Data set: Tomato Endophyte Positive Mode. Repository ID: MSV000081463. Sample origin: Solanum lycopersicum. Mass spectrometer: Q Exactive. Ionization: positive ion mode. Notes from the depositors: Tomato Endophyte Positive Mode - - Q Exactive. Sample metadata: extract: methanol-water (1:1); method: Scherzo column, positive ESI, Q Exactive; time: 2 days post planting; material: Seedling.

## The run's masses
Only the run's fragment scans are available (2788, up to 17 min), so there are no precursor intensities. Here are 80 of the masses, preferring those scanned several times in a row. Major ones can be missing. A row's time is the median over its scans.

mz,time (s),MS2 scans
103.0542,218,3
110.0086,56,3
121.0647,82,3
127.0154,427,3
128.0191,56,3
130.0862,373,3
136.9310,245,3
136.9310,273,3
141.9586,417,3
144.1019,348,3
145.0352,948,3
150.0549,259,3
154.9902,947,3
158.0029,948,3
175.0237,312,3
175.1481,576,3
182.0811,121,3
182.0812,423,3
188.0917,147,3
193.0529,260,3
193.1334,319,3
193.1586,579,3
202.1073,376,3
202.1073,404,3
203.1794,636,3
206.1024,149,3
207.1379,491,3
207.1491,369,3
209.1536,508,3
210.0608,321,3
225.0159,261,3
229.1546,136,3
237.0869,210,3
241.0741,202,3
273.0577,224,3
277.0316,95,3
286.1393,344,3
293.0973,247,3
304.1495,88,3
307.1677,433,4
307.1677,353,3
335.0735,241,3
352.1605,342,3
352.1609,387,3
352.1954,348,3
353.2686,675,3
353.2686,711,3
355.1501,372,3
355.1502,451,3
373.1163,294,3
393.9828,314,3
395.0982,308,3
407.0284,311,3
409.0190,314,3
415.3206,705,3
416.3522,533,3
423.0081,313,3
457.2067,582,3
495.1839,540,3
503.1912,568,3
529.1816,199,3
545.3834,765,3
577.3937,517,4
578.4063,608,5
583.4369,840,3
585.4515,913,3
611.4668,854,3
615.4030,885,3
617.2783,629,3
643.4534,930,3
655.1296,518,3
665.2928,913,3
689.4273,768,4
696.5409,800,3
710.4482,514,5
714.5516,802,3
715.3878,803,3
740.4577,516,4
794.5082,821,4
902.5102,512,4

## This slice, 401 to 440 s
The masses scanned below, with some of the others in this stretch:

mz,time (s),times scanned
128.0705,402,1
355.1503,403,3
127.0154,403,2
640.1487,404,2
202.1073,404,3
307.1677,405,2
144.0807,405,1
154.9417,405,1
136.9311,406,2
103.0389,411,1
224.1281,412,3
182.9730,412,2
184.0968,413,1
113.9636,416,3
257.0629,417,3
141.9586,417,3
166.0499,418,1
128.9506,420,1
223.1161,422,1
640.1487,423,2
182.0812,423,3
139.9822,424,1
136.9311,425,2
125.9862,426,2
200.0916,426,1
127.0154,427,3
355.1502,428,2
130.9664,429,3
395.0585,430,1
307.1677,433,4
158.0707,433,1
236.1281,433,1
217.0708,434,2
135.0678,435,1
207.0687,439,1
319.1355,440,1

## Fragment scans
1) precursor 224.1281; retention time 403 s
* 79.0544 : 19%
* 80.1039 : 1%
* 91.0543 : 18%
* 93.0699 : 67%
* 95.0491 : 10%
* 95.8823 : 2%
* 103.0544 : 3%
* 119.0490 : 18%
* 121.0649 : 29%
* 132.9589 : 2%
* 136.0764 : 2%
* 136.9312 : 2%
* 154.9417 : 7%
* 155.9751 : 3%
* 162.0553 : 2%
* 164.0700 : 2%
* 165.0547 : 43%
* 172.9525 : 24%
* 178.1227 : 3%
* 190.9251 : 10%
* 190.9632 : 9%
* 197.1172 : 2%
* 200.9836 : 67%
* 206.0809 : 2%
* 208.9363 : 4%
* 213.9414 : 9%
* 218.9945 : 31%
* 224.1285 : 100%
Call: Ion formula probably C12H18NO3+.
Annotated peaks:
79.0544 C6H7+
91.0543 C7H7+
93.0699 C7H9+
95.0491 C6H7O+
119.0490 C8H7O+
121.0649 C8H9O+
165.0547 C9H9O3+ (C3H9N lost)
178.1227 C11H16NO+ (CH2O2 lost)
224.1285 C12H18NO3+ (precursor)

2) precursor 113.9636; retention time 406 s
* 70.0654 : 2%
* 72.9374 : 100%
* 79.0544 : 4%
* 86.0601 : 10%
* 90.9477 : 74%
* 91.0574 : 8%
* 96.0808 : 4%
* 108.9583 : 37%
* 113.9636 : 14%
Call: Likely iron adduct ion: FeC2H4NO+.

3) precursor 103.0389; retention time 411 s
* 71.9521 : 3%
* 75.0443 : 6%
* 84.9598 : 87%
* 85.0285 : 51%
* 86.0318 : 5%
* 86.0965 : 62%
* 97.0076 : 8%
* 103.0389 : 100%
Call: Neutral losses: H2O to 85.0285. Fragments with one fitting formula: 85.0285 C4H5O2+, 75.0443 C3H7O2+.

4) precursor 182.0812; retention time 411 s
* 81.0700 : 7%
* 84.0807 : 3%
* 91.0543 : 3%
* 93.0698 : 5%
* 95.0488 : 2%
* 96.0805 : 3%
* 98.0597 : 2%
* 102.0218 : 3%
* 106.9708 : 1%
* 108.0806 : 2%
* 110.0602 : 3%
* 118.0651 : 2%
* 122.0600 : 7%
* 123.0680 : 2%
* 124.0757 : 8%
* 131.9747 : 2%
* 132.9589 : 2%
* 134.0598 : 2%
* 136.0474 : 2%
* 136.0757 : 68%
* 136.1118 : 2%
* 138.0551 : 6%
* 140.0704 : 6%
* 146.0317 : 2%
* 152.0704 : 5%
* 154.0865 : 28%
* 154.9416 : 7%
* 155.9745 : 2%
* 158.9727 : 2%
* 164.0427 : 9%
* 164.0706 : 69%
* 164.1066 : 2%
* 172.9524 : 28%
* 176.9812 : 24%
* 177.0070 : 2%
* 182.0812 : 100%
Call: Composition C9H12NO3+; not identified further.
Annotated peaks:
81.0700 C6H9+
91.0543 C7H7+ (C2H5NO3 lost)
93.0698 C7H9+ (C2H3NO3 lost)
96.0805 C6H10N+ (C3H2O3 lost)
110.0602 C6H8NO+ (C3H4O2 lost)
122.0600 C7H8NO+ (C2H4O2 lost)
124.0757 C7H10NO+ (C2H2O2 lost)
136.0757 C8H10NO+ (CH2O2 lost)
138.0551 C7H8NO2+ (C2H4O lost)
140.0704 C7H10NO2+ (C2H2O lost)
152.0704 C8H10NO2+ (CH2O lost)
154.0865 C8H12NO2+ (CO lost)
164.0706 C9H10NO2+ (H2O lost)
182.0812 C9H12NO3+ (precursor)

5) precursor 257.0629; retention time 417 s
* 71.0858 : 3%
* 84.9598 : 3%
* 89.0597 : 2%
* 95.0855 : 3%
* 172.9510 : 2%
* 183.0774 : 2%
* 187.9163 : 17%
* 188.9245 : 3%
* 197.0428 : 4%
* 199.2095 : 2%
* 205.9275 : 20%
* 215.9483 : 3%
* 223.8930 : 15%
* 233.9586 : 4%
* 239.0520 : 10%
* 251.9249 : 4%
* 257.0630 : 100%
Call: Composition C9H14NaO7+; not identified further. This scan alone may not settle the call.

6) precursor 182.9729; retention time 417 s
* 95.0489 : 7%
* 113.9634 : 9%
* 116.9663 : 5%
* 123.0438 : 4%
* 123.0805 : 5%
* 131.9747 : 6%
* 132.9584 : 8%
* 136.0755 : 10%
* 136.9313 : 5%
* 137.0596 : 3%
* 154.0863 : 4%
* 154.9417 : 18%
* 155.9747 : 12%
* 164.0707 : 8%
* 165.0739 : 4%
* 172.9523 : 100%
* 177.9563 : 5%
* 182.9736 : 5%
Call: Likely inorganic or metal-containing ion.

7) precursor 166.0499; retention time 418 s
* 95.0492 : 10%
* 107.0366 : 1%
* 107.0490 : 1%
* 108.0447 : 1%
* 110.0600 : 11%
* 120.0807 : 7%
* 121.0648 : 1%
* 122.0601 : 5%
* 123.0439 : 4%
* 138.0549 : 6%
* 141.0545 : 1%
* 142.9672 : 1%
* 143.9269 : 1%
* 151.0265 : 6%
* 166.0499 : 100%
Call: Likely formula C8H7NO3 ([M+H]+, ion C8H8NO3+).
Structure candidates for C8H7NO3 [M+H]+, most likely first:
0.45 Coixol, COc1ccc2nc(O)oc2c1
0.11 5-methoxy-3H-1,3-benzoxazol-2-one, COc1ccc2oc(=O)[nH]c2c1
0.44 not listed
Annotated peaks:
95.0492 C6H7O+ (C2HNO2 lost)
107.0490 C7H7O+ (CHNO2 lost)
108.0447 C6H6NO+ (C2H2O2 lost)
110.0600 C6H8NO+ (C2O2 lost)
122.0601 C7H8NO+ (CO2 lost)
123.0439 C7H7O2+ (HNCO lost)
138.0549 C7H8NO2+ (CO lost)
151.0265 C7H5NO3+•
166.0499 C8H8NO3+ (precursor)

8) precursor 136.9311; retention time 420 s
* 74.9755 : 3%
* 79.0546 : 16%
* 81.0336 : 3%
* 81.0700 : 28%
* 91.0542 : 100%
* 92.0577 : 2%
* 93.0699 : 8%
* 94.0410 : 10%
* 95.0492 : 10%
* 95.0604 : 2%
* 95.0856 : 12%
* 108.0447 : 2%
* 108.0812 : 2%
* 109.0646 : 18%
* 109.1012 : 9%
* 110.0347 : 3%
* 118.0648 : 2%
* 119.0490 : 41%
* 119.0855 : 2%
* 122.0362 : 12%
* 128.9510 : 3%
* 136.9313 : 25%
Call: Unknown.

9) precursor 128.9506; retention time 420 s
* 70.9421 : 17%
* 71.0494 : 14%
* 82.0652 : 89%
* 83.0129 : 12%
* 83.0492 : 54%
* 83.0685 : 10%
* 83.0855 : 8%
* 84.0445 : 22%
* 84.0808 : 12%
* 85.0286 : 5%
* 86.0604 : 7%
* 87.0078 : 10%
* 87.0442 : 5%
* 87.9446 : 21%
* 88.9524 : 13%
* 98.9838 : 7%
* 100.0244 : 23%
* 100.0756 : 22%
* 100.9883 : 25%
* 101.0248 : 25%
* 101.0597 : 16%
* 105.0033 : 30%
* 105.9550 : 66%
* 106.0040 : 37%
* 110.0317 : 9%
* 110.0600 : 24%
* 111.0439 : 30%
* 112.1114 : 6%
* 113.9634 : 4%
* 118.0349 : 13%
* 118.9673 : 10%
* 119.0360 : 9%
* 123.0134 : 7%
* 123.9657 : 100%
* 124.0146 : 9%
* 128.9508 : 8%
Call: Unassigned.

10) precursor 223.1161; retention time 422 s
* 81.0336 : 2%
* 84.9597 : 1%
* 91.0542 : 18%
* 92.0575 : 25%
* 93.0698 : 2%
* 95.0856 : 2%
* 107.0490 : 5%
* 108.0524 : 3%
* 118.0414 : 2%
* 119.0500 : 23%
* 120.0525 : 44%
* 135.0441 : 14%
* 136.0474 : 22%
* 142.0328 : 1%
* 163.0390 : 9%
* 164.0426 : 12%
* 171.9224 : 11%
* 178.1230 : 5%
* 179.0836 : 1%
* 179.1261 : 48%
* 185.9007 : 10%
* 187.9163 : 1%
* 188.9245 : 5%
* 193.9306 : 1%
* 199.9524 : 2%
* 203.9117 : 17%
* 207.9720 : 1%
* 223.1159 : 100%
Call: Composition C12H16NO3+; not identified further. The selected precursor is its M+1 isotope peak.

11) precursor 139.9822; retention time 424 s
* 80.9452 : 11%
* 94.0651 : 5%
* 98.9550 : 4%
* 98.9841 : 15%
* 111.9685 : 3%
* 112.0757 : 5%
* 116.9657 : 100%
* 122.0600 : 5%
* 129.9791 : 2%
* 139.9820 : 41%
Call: Likely inorganic or metal-containing ion. This scan alone may not settle the call.

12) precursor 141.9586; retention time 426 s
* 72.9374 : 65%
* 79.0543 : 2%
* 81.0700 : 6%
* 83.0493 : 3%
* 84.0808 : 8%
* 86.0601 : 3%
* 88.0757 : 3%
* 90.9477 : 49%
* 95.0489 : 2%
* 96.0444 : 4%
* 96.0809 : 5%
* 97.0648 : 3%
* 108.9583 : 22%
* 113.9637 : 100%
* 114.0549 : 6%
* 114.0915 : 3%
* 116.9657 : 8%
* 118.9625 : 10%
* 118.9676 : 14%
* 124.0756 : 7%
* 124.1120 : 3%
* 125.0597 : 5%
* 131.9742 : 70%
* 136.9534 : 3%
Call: Likely inorganic or metal-containing ion.

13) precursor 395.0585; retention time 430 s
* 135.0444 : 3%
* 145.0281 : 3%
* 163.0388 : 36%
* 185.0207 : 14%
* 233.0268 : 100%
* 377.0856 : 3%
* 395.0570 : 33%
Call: [M+Na]+ of C15H16O11; best candidate, uncertain: 2-O-caffeoylglucaric acid, O=C(C=Cc1ccc(O)c(O)c1)OC(C(=O)O)C(O)C(O)C(O)C(=O)O.
Structure candidates for C15H16O11 [M+Na]+, most likely first:
0.60 2-O-caffeoylglucaric acid, O=C(C=Cc1ccc(O)c(O)c1)OC(C(=O)O)C(O)C(O)C(O)C(=O)O
0.04 O=C(C=Cc1ccc(O)c(O)c1)OC(=O)C(O)C(O)C(O)C(O)C(=O)O
0.36 not listed
Annotated peaks:
163.0388 C9H7O3+
185.0207 C9H6NaO3+
233.0268 C6H10NaO8+
395.0570 C15H16NaO11+ (precursor)

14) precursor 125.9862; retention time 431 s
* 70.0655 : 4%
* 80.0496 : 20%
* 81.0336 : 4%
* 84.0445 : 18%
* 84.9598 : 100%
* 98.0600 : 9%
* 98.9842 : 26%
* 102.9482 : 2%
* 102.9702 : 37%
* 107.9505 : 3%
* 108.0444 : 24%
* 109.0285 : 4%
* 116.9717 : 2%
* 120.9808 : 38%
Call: Likely calcium adduct ion: CaC3H4NO2+.

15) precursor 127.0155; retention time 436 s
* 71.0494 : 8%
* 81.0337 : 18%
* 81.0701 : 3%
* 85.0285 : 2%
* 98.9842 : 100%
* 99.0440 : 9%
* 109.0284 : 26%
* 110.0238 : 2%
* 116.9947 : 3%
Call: Likely Ethyl dihydrogen phosphate, CCOP(=O)(O)O (C2H7O4P, [M+H]+).
Structure candidates for C2H7O4P [M+H]+, most likely first:
0.79 Ethyl dihydrogen phosphate, CCOP(=O)(O)O
0.21 not listed
Annotated peaks:
98.9842 H4O4P+ (C2H4 lost)

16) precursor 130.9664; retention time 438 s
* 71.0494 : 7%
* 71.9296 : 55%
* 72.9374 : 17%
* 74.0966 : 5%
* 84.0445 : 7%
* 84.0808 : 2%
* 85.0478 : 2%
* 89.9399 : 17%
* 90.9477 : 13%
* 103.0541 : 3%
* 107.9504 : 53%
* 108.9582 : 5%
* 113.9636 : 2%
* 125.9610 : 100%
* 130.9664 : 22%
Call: Likely inorganic or metal-containing ion.

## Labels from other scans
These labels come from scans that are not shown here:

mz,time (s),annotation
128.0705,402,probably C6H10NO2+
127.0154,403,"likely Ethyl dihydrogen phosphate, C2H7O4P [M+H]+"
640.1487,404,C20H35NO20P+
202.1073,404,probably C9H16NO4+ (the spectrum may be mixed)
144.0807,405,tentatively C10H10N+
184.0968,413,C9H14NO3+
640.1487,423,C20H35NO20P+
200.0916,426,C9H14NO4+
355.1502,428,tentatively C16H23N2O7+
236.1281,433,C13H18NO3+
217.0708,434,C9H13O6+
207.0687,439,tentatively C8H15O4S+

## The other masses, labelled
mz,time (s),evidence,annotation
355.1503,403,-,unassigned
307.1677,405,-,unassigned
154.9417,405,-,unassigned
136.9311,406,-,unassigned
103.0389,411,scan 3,unassigned
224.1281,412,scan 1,tentatively C12H18NO3+
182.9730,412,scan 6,probably an inorganic or metal-containing ion
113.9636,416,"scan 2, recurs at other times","probably an iron adduct ion (perhaps background, or a peak's tail)"
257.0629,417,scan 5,probably C9H14NaO7+
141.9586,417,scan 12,probably an inorganic or metal-containing ion
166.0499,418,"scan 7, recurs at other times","probably C8H7NO3 [M+H]+ (perhaps background, or a peak's tail)"
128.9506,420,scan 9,unassigned
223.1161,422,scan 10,perhaps an isotope peak of C12H16NO3+
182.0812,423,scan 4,C9H12NO3+
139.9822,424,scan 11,probably an inorganic or metal-containing ion
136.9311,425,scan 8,unassigned
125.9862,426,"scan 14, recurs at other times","probably a calcium adduct ion (perhaps background, or a peak's tail)"
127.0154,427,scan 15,"likely Ethyl dihydrogen phosphate, C2H7O4P [M+H]+"
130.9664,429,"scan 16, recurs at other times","probably an inorganic or metal-containing ion (perhaps background, or a peak's tail)"
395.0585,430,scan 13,"tentatively 2-O-caffeoylglucaric acid, C15H16O11 [M+Na]+"
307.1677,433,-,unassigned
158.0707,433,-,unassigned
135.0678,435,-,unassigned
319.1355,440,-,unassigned